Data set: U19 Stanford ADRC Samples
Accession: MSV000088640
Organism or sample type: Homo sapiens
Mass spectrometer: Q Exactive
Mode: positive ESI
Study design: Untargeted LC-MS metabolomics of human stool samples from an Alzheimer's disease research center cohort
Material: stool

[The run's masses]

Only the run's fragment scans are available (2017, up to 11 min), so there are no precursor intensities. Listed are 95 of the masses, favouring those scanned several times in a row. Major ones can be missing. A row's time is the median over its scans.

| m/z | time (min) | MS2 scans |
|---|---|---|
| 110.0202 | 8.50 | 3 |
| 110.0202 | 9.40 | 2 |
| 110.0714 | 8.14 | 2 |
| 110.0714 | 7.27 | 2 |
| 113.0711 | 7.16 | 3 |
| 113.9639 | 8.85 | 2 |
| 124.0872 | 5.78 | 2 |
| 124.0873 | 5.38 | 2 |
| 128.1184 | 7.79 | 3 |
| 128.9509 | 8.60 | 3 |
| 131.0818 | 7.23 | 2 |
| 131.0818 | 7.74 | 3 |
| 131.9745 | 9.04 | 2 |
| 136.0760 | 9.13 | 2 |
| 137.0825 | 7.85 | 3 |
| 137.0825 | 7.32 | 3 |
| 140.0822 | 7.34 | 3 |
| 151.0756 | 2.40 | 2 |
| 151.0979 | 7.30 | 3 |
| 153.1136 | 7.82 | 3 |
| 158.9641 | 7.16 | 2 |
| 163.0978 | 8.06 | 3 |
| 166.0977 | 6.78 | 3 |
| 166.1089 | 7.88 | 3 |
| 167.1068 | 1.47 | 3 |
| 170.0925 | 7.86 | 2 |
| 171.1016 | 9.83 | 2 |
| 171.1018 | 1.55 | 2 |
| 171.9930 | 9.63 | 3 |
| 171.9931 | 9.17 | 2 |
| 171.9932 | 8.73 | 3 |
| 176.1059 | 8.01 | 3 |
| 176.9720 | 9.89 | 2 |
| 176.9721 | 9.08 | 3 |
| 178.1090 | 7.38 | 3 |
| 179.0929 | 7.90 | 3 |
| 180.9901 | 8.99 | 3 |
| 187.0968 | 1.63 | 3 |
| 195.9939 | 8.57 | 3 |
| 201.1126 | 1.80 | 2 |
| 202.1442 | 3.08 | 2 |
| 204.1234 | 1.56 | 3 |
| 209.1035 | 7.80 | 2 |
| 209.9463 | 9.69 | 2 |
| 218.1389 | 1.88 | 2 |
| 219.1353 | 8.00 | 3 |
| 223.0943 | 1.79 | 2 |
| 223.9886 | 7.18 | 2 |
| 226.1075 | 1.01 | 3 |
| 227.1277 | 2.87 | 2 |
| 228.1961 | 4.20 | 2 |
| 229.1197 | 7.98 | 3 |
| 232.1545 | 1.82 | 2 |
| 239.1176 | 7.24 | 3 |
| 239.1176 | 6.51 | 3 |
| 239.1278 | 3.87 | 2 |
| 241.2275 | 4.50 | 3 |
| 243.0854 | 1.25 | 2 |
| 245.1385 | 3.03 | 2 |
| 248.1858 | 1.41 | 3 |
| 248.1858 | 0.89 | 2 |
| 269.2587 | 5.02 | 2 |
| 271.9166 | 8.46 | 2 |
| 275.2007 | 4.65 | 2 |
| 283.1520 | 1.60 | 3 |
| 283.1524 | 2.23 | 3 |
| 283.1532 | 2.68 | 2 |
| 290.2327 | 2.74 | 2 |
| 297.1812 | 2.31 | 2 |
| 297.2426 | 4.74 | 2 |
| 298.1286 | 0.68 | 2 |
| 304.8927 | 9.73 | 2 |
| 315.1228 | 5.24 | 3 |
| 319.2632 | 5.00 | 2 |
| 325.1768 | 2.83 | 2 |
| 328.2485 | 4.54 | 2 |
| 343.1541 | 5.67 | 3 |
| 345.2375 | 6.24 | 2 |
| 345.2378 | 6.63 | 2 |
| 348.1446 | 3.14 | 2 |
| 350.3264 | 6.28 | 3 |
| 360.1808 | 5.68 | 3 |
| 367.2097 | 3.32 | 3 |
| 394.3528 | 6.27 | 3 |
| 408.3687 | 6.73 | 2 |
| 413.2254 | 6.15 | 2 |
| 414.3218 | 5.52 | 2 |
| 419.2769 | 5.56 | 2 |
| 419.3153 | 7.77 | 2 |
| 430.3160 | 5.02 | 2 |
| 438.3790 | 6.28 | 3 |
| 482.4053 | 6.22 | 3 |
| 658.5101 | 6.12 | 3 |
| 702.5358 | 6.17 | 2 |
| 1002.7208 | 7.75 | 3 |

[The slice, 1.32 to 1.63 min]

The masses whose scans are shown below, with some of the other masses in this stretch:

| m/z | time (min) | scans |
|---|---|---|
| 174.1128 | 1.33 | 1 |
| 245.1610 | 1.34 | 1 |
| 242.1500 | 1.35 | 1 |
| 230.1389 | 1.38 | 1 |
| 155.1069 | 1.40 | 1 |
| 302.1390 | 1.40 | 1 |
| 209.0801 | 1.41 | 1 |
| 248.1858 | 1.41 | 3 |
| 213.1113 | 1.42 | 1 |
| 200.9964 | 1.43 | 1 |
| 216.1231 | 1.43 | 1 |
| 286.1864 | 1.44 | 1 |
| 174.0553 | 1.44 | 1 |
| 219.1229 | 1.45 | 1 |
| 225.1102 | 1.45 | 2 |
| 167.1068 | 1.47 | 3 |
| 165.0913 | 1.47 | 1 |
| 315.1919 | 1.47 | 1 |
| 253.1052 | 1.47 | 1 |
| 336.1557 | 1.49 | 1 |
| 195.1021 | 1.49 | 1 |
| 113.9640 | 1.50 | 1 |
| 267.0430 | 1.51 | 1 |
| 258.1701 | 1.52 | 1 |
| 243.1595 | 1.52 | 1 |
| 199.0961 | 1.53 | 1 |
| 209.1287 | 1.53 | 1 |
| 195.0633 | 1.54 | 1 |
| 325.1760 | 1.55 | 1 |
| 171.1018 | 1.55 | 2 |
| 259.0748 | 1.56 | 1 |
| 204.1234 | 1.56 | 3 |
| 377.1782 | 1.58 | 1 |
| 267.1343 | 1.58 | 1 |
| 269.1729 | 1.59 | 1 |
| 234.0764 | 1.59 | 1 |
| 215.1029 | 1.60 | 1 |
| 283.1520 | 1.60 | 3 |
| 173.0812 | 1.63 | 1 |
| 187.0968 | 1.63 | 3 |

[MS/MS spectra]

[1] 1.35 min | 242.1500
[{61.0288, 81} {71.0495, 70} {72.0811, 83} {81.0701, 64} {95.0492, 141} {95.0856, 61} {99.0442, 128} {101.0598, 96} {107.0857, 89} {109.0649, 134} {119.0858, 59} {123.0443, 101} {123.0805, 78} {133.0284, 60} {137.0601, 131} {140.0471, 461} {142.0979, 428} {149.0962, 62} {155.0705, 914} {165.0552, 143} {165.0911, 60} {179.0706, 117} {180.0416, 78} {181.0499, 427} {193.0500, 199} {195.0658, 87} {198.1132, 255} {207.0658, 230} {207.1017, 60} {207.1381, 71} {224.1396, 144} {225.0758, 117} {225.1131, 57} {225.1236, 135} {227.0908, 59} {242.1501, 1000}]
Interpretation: Ion formula probably C11H20N3O3+.
Fragment ions: 61.0288 C2H5O2+; 71.0495 C4H7O+; 72.0811 C4H10N+; 81.0701 C6H9+; 95.0492 C6H7O+; 95.0856 C7H11+; 99.0442 C5H7O2+; 101.0598 C5H9O2+; 107.0857 C8H11+; 109.0649 C7H9O+; 119.0858 C9H11+; 123.0443 C7H7O2+; 123.0805 C8H11O+; 133.0284 C8H5O2+; 137.0601 C8H9O2+; 140.0471 C7H8O3+•; 142.0979 C6H12N3O+; 149.0962 C10H13O+ (loss of CH7N3O2); 155.0705 C8H11O3+ (loss of C3H9N3); 165.0911 C10H13O2+ (loss of CH7N3O); 198.1132 C10H16NO3+ (loss of CH4N2); 224.1396 C11H18N3O2+ (loss of H2O); 225.1236 C11H17N2O3+ (loss of NH3); 242.1501 precursor

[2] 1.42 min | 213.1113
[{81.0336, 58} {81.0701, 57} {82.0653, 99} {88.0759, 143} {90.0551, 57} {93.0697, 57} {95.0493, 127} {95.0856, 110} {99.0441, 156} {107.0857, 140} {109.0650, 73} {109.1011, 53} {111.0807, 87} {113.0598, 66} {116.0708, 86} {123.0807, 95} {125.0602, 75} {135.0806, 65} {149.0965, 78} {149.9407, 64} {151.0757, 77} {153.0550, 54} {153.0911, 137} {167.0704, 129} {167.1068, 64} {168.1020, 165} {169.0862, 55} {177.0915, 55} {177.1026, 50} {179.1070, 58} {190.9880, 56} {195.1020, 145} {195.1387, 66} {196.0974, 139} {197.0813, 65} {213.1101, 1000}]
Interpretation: Neutral losses: H2O to 195.1020, C2H6O to 167.0704, C2H4O2 to 153.0911, CH2O2 + H2O to 149.0965. By mass alone: 153.0550 C8H9O3+, 151.0757 C9H11O2+, 149.0965 C10H13O+, 135.0806 C9H11O+, 125.0602 C7H9O2+, 123.0807 C8H11O+, 113.0598 C6H9O2+, 111.0807 C7H11O+, 109.1011 C8H13+, 109.0650 C7H9O+, 107.0857 C8H11+, 99.0441 C5H7O2+, 95.0856 C7H11+, 95.0493 C6H7O+, 93.0697 C7H9+, 90.0551 C3H8NO2+, 88.0759 C4H10NO+, 82.0653 C5H8N+, 81.0701 C6H9+, 81.0336 C5H5O+.

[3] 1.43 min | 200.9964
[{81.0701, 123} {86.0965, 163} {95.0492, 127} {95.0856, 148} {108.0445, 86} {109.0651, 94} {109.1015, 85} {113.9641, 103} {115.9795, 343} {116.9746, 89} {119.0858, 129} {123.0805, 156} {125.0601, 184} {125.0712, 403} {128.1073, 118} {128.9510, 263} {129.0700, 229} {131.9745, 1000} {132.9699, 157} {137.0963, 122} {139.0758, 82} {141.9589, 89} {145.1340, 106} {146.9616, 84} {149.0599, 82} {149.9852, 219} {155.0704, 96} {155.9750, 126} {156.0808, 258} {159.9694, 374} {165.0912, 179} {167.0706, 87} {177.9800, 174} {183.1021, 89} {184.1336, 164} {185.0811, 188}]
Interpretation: Likely inorganic or metal-containing ion.

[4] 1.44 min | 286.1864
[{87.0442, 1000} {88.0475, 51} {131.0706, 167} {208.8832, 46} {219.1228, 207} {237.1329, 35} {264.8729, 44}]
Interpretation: Ion C11H28NO7+, likely [M+NH4]+ of C11H24O7; structure open.
Fragment ions: 87.0442 C4H7O2+; 131.0706 C6H11O3+; 219.1228 C10H19O5+
Structure candidates for C11H24O7 [M+NH4]+, most likely first: COC(O)COCCOCCOCCOCCO, p=15%; something else, p=85%

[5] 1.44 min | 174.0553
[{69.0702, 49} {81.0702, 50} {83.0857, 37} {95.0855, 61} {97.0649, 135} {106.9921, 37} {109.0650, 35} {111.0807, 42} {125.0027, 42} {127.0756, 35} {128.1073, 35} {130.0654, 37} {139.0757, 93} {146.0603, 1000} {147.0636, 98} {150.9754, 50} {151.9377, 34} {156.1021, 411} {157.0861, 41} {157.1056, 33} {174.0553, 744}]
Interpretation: Ion C10H8NO2+, likely [M+H]+ of C10H7NO2; structure open.
Fragment ions: 146.0603 C9H8NO+ (loss of CO); 174.0553 precursor
Structure candidates for C10H7NO2 [M+H]+, most likely first: 2-quinolinecarboxylic acid, O=C(O)c1ccc2ccccc2n1, p=21%; something else, p=79%

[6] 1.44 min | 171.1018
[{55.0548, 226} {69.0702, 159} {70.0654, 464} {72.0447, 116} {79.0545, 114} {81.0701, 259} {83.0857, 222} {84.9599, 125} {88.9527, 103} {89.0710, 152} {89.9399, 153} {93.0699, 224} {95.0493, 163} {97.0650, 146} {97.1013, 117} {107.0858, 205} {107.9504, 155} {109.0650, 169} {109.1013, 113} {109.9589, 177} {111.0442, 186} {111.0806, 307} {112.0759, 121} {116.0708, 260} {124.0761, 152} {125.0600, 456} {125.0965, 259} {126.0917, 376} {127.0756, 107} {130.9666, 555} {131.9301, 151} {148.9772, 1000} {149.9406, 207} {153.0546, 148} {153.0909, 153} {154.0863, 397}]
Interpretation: Neutral losses: CH2O2 to 125.0965, C2H6O to 125.0600, C2H4O2 to 111.0806, CH2O2 + H2O to 107.0858. By mass alone: 127.0756 C7H11O2+, 126.0917 C7H12NO+, 125.0965 C8H13O+, 125.0600 C7H9O2+, 124.0761 C7H10NO+, 116.0708 C5H10NO2+, 112.0759 C6H10NO+, 111.0806 C7H11O+, 111.0442 C6H7O2+, 109.1013 C8H13+, 109.0650 C7H9O+, 107.0858 C8H11+, 97.1013 C7H13+, 97.0650 C6H9O+, 95.0493 C6H7O+, 93.0699 C7H9+, 83.0857 C6H11+, 81.0701 C6H9+, 79.0545 C6H7+, 69.0702 C5H9+, 55.0548 C4H7+.

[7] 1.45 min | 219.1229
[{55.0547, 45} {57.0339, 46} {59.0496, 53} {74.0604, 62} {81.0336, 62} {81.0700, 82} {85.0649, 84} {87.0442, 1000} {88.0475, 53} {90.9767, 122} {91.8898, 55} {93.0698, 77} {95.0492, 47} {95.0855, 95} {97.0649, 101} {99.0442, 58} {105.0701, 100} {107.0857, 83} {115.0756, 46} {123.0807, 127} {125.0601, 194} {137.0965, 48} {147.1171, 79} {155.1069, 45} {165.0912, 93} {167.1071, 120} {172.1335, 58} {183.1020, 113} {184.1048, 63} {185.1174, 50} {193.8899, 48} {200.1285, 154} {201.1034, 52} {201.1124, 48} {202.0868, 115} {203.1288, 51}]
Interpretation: Ion C10H19O5+, likely [M+H]+ of C10H18O5; structure open.
Fragment ions: 55.0547 C4H7+; 57.0339 C3H5O+; 59.0496 C3H7O+; 81.0336 C5H5O+; 81.0700 C6H9+; 85.0649 C5H9O+; 87.0442 C4H7O2+; 93.0698 C7H9+; 95.0492 C6H7O+; 95.0855 C7H11+; 97.0649 C6H9O+; 99.0442 C5H7O2+; 105.0701 C8H9+; 107.0857 C8H11+; 115.0756 C6H11O2+; 123.0807 C8H11O+; 125.0601 C7H9O2+; 137.0965 C9H13O+; 155.1069 C9H15O2+ (loss of CH2O2 + H2O); 165.0912 C10H13O2+ (loss of 3 H2O); 183.1020 C10H15O3+ (loss of 2 H2O); 201.1124 C10H17O4+ (loss of H2O)

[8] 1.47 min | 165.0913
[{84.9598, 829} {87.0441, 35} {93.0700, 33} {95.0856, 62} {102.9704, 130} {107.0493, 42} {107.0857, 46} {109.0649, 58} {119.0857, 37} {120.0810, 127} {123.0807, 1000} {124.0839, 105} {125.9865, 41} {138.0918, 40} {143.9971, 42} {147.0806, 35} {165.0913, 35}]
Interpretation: Neutral losses: C2H2O to 123.0807. By mass alone: 123.0807 C8H11O+, 120.0810 C8H10N+, 109.0649 C7H9O+, 95.0856 C7H11+.

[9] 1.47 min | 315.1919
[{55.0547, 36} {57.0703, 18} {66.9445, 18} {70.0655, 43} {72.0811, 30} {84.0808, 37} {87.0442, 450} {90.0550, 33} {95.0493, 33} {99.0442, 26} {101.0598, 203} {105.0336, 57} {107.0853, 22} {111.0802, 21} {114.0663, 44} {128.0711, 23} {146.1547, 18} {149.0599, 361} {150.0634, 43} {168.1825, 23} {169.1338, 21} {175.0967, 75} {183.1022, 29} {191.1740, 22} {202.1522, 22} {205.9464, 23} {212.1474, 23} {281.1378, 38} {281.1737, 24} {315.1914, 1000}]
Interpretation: Ion formula probably C15H27N2O5+.
Fragment ions: 55.0547 C4H7+; 70.0655 C4H8N+; 72.0811 C4H10N+; 84.0808 C5H10N+; 87.0442 C4H7O2+; 90.0550 C3H8NO2+; 95.0493 C6H7O+; 99.0442 C5H7O2+; 101.0598 C5H9O2+; 105.0336 C7H5O+; 107.0853 C8H11+; 111.0802 C7H11O+; 128.0711 C6H10NO2+; 146.1547 C8H20NO+; 149.0599 C9H9O2+; 169.1338 C9H17N2O+; 175.0967 C8H15O4+; 183.1022 C10H15O3+; 315.1914 precursor

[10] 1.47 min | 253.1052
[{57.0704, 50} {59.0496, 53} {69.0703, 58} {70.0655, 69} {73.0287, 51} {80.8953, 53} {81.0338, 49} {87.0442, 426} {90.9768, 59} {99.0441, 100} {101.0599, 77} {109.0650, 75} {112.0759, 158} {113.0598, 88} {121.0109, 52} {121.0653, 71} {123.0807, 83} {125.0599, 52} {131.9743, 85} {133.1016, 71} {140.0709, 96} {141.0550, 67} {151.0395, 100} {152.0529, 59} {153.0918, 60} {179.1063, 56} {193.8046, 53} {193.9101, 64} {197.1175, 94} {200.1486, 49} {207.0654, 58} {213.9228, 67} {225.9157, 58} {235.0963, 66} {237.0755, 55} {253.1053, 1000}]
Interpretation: By mass alone: 153.0918 C9H13O2+, 141.0550 C7H9O3+, 125.0599 C7H9O2+, 123.0807 C8H11O+, 113.0598 C6H9O2+, 112.0759 C6H10NO+, 109.0650 C7H9O+, 101.0599 C5H9O2+, 99.0441 C5H7O2+, 87.0442 C4H7O2+, 81.0338 C5H5O+, 73.0287 C3H5O2+, 70.0655 C4H8N+, 69.0703 C5H9+, 59.0496 C3H7O+, 57.0704 C4H9+.

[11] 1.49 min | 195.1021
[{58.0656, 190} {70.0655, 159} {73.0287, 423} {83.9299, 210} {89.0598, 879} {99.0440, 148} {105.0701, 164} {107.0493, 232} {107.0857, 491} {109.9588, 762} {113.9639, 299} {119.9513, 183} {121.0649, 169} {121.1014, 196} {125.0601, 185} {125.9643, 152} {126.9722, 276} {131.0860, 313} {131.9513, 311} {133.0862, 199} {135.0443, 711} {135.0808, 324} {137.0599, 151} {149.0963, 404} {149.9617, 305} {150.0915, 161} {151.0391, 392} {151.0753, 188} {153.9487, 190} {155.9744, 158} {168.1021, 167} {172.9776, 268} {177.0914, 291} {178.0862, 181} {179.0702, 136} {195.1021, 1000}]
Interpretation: Neutral losses: H2O to 177.0914, CH2O2 to 149.0963, C2H4O2 to 135.0808, CH2O2 + H2O to 131.0860. By mass alone: 150.0915 C9H12NO+, 149.0963 C10H13O+, 137.0599 C8H9O2+, 135.0808 C9H11O+, 131.0860 C10H11+, 125.0601 C7H9O2+, 121.1014 C9H13+, 121.0649 C8H9O+, 107.0857 C8H11+, 107.0493 C7H7O+, 105.0701 C8H9+, 99.0440 C5H7O2+, 89.0598 C4H9O2+, 73.0287 C3H5O2+, 70.0655 C4H8N+, 58.0656 C3H8N+.

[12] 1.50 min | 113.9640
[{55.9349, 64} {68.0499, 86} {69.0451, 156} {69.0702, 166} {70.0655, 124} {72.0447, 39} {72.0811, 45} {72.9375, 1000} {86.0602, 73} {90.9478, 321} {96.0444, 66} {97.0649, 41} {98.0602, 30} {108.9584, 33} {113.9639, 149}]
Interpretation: Probably not a sample metabolite as such: iron adduct ion, FeC2H4NO+.

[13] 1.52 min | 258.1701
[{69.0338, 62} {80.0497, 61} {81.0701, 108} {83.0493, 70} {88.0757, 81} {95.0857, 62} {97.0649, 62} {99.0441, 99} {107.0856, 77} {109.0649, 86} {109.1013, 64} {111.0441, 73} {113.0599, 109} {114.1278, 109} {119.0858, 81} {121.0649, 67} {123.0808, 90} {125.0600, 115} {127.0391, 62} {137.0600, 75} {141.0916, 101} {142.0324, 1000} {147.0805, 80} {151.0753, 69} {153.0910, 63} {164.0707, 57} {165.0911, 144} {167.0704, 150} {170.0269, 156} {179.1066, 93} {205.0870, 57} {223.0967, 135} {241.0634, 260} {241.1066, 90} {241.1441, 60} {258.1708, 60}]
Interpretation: Ion formula probably C13H24NO4+. Much of the strong signal is not assigned to this ion.

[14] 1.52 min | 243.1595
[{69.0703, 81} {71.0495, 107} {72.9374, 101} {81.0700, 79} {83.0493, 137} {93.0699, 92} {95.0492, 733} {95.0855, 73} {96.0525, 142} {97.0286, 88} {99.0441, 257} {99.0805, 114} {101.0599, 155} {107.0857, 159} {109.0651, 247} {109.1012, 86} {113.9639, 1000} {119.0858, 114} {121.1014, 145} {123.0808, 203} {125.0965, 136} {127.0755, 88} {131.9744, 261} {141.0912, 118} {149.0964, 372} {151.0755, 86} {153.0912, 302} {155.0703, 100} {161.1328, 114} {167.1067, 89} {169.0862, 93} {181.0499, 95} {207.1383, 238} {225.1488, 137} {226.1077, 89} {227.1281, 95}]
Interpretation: Ion C13H23O4+, likely [M+H]+ of C13H22O4; structure open.
Fragment ions: 69.0703 C5H9+; 71.0495 C4H7O+; 81.0700 C6H9+; 83.0493 C5H7O+; 93.0699 C7H9+; 95.0492 C6H7O+; 95.0855 C7H11+; 97.0286 C5H5O2+; 99.0441 C5H7O2+; 99.0805 C6H11O+; 101.0599 C5H9O2+; 107.0857 C8H11+; 109.0651 C7H9O+; 109.1012 C8H13+; 119.0858 C9H11+; 121.1014 C9H13+; 123.0808 C8H11O+; 125.0965 C8H13O+; 127.0755 C7H11O2+; 141.0912 C8H13O2+; 149.0964 C10H13O+; 153.0912 C9H13O2+ (loss of C4H10O2); 155.0703 C8H11O3+ (loss of C5H12O); 161.1328 C12H17+; 167.1067 C10H15O2+ (loss of C3H8O2); 169.0862 C9H13O3+ (loss of C4H10O); 207.1383 C13H19O2+ (loss of 2 H2O); 225.1488 C13H21O3+ (loss of H2O); 227.1281 C12H19O4+ (loss of CH4)

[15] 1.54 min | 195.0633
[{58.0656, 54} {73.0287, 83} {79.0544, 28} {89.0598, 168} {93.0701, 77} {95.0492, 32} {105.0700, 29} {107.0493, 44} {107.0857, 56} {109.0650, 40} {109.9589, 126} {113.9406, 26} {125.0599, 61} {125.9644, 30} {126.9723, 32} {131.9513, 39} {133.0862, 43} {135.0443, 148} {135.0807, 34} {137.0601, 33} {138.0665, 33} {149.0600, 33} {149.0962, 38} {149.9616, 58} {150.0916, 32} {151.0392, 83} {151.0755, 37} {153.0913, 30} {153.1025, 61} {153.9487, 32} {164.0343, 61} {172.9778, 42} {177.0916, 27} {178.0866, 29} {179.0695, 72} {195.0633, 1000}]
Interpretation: Ion formula probably C8H12NaO4+. Another ion of the same compound would help confirm this.

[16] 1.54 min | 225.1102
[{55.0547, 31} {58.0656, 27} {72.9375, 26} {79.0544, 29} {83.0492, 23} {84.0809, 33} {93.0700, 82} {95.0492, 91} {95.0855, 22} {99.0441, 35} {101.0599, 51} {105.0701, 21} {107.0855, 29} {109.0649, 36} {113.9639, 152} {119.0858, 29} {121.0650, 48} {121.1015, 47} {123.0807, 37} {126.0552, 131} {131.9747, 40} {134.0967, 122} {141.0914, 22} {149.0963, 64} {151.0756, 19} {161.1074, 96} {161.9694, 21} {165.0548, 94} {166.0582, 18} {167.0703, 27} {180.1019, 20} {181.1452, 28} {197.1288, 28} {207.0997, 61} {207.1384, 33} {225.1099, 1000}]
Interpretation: Neutral losses: H2O to 207.0997. By mass alone: 161.1074 C10H13N2+, 151.0756 C9H11O2+, 141.0914 C8H13O2+, 134.0967 C9H12N+, 107.0855 C8H11+, 101.0599 C5H9O2+, 99.0441 C5H7O2+, 95.0855 C7H11+, 84.0809 C5H10N+, 83.0492 C5H7O+, 58.0656 C3H8N+, 55.0547 C4H7+.

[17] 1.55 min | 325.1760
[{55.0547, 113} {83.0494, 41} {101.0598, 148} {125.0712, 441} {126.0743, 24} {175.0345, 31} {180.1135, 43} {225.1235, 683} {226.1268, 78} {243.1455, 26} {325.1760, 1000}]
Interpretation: Ion formula probably C16H25N2O5+. This scan alone may not settle the call.
Fragment ions: 55.0547 C4H7+; 83.0494 C5H7O+; 101.0598 C5H9O2+; 125.0712 C6H9N2O+; 175.0345 C5H7N2O5+; 225.1235 C11H17N2O3+; 325.1760 precursor

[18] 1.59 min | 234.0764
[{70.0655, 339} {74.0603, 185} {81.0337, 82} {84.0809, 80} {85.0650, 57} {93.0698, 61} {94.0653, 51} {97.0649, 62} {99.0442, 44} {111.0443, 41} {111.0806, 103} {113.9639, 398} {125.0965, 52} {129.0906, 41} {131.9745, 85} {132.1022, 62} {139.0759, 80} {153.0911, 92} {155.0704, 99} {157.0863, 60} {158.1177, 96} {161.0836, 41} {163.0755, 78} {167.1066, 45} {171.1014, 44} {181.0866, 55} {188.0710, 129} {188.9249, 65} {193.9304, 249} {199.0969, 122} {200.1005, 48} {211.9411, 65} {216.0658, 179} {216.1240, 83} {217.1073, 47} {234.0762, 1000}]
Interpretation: Ion formula C12H12NO4+; adduct and structure open. This scan alone may not settle the call.

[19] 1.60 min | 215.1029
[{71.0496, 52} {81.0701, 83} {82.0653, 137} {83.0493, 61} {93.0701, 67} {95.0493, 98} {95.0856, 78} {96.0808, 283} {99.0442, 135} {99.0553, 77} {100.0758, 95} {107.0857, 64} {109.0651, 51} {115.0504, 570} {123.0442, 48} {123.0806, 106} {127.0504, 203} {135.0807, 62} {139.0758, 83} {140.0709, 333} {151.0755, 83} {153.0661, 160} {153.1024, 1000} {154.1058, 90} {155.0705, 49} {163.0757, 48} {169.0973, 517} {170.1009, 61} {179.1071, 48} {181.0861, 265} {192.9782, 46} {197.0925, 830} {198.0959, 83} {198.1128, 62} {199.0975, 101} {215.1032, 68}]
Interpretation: [M+H]+ of C9H14N2O4, probably 5-(3-methyl-2,5-dioxoimidazolidin-1-yl)pentanoic acid, CN1CC(=O)N(CCCCC(=O)O)C1=O.
Fragment ions: 71.0496 C4H7O+; 81.0701 C6H9+; 82.0653 C5H8N+; 83.0493 C5H7O+; 93.0701 C7H9+; 95.0493 C6H7O+; 95.0856 C7H11+; 96.0808 C6H10N+; 99.0442 C5H7O2+; 99.0553 C4H7N2O+; 100.0758 C5H10NO+; 107.0857 C8H11+; 109.0651 C7H9O+; 115.0504 C4H7N2O2+ (*N1C(=O)CN(C)C1=O); 123.0442 C7H7O2+ (loss of C2H8N2O2); 123.0806 C8H11O+ (loss of CH4N2O3); 127.0504 C5H7N2O2+ (*CN1C(=O)CN(C)C1=O); 139.0758 C8H11O2+ (loss of CH4N2O2); 140.0709 C7H10NO2+ (loss of C2H5NO2); 153.0661 C7H9N2O2+ (loss of C2H6O2); 153.1024 C8H13N2O+ (loss of CH2O3); 169.0973 C8H13N2O2+ (loss of CH2O2); 197.0925 C9H13N2O3+ (loss of H2O); 215.1032 precursor
Structure candidates for C9H14N2O4 [M+H]+, most likely first: 5-(3-methyl-2,5-dioxoimidazolidin-1-yl)pentanoic acid, CN1CC(=O)N(CCCCC(=O)O)C1=O, p=71%; something else, p=29%

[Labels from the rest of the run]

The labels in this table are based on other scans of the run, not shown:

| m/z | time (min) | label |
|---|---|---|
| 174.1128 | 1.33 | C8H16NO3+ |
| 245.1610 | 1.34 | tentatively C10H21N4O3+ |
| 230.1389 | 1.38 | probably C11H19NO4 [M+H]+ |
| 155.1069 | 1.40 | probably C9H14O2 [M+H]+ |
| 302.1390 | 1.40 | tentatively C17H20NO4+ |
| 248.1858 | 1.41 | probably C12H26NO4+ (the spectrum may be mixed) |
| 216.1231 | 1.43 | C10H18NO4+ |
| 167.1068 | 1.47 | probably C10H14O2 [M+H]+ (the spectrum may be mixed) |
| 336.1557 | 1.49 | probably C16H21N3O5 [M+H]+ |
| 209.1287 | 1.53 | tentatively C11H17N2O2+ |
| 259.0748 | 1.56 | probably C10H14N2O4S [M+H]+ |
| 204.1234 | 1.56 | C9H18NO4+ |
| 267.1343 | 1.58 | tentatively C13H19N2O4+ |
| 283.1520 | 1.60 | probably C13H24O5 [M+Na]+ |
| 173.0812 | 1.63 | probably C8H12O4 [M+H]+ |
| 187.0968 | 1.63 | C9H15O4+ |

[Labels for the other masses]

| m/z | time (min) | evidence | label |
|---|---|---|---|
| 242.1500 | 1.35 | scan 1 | tentatively C11H20N3O3+ |
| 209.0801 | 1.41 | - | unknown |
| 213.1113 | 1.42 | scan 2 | unknown |
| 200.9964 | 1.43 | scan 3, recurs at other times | probably an inorganic or metal-containing ion (perhaps background, or a peak's tail) |
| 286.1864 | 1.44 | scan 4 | probably C11H24O7 [M+NH4]+ |
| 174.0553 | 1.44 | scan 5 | probably C10H7NO2 [M+H]+ |
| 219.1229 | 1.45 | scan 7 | probably C10H18O5 [M+H]+ |
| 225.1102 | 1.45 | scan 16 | unknown |
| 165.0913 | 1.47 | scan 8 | unknown |
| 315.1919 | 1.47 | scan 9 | tentatively C15H27N2O5+ |
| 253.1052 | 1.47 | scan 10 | unknown |
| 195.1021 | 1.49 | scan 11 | unknown |
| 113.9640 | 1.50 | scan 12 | probably an iron adduct ion |
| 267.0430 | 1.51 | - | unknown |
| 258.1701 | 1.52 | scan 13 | tentatively C13H24NO4+ (the spectrum may be mixed) |
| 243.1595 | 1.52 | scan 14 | probably C13H22O4 [M+H]+ |
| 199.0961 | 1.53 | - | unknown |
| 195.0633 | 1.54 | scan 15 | tentatively C8H12NaO4+ |
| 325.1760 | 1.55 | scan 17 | tentatively C16H25N2O5+ |
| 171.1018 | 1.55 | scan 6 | unknown |
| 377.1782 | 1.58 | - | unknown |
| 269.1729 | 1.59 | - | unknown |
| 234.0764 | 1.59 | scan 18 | probably C12H12NO4+ |
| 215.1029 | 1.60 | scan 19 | likely 5-(3-methyl-2,5-dioxoimidazolidin-1-yl)pentanoic acid, C9H14N2O4 [M+H]+ |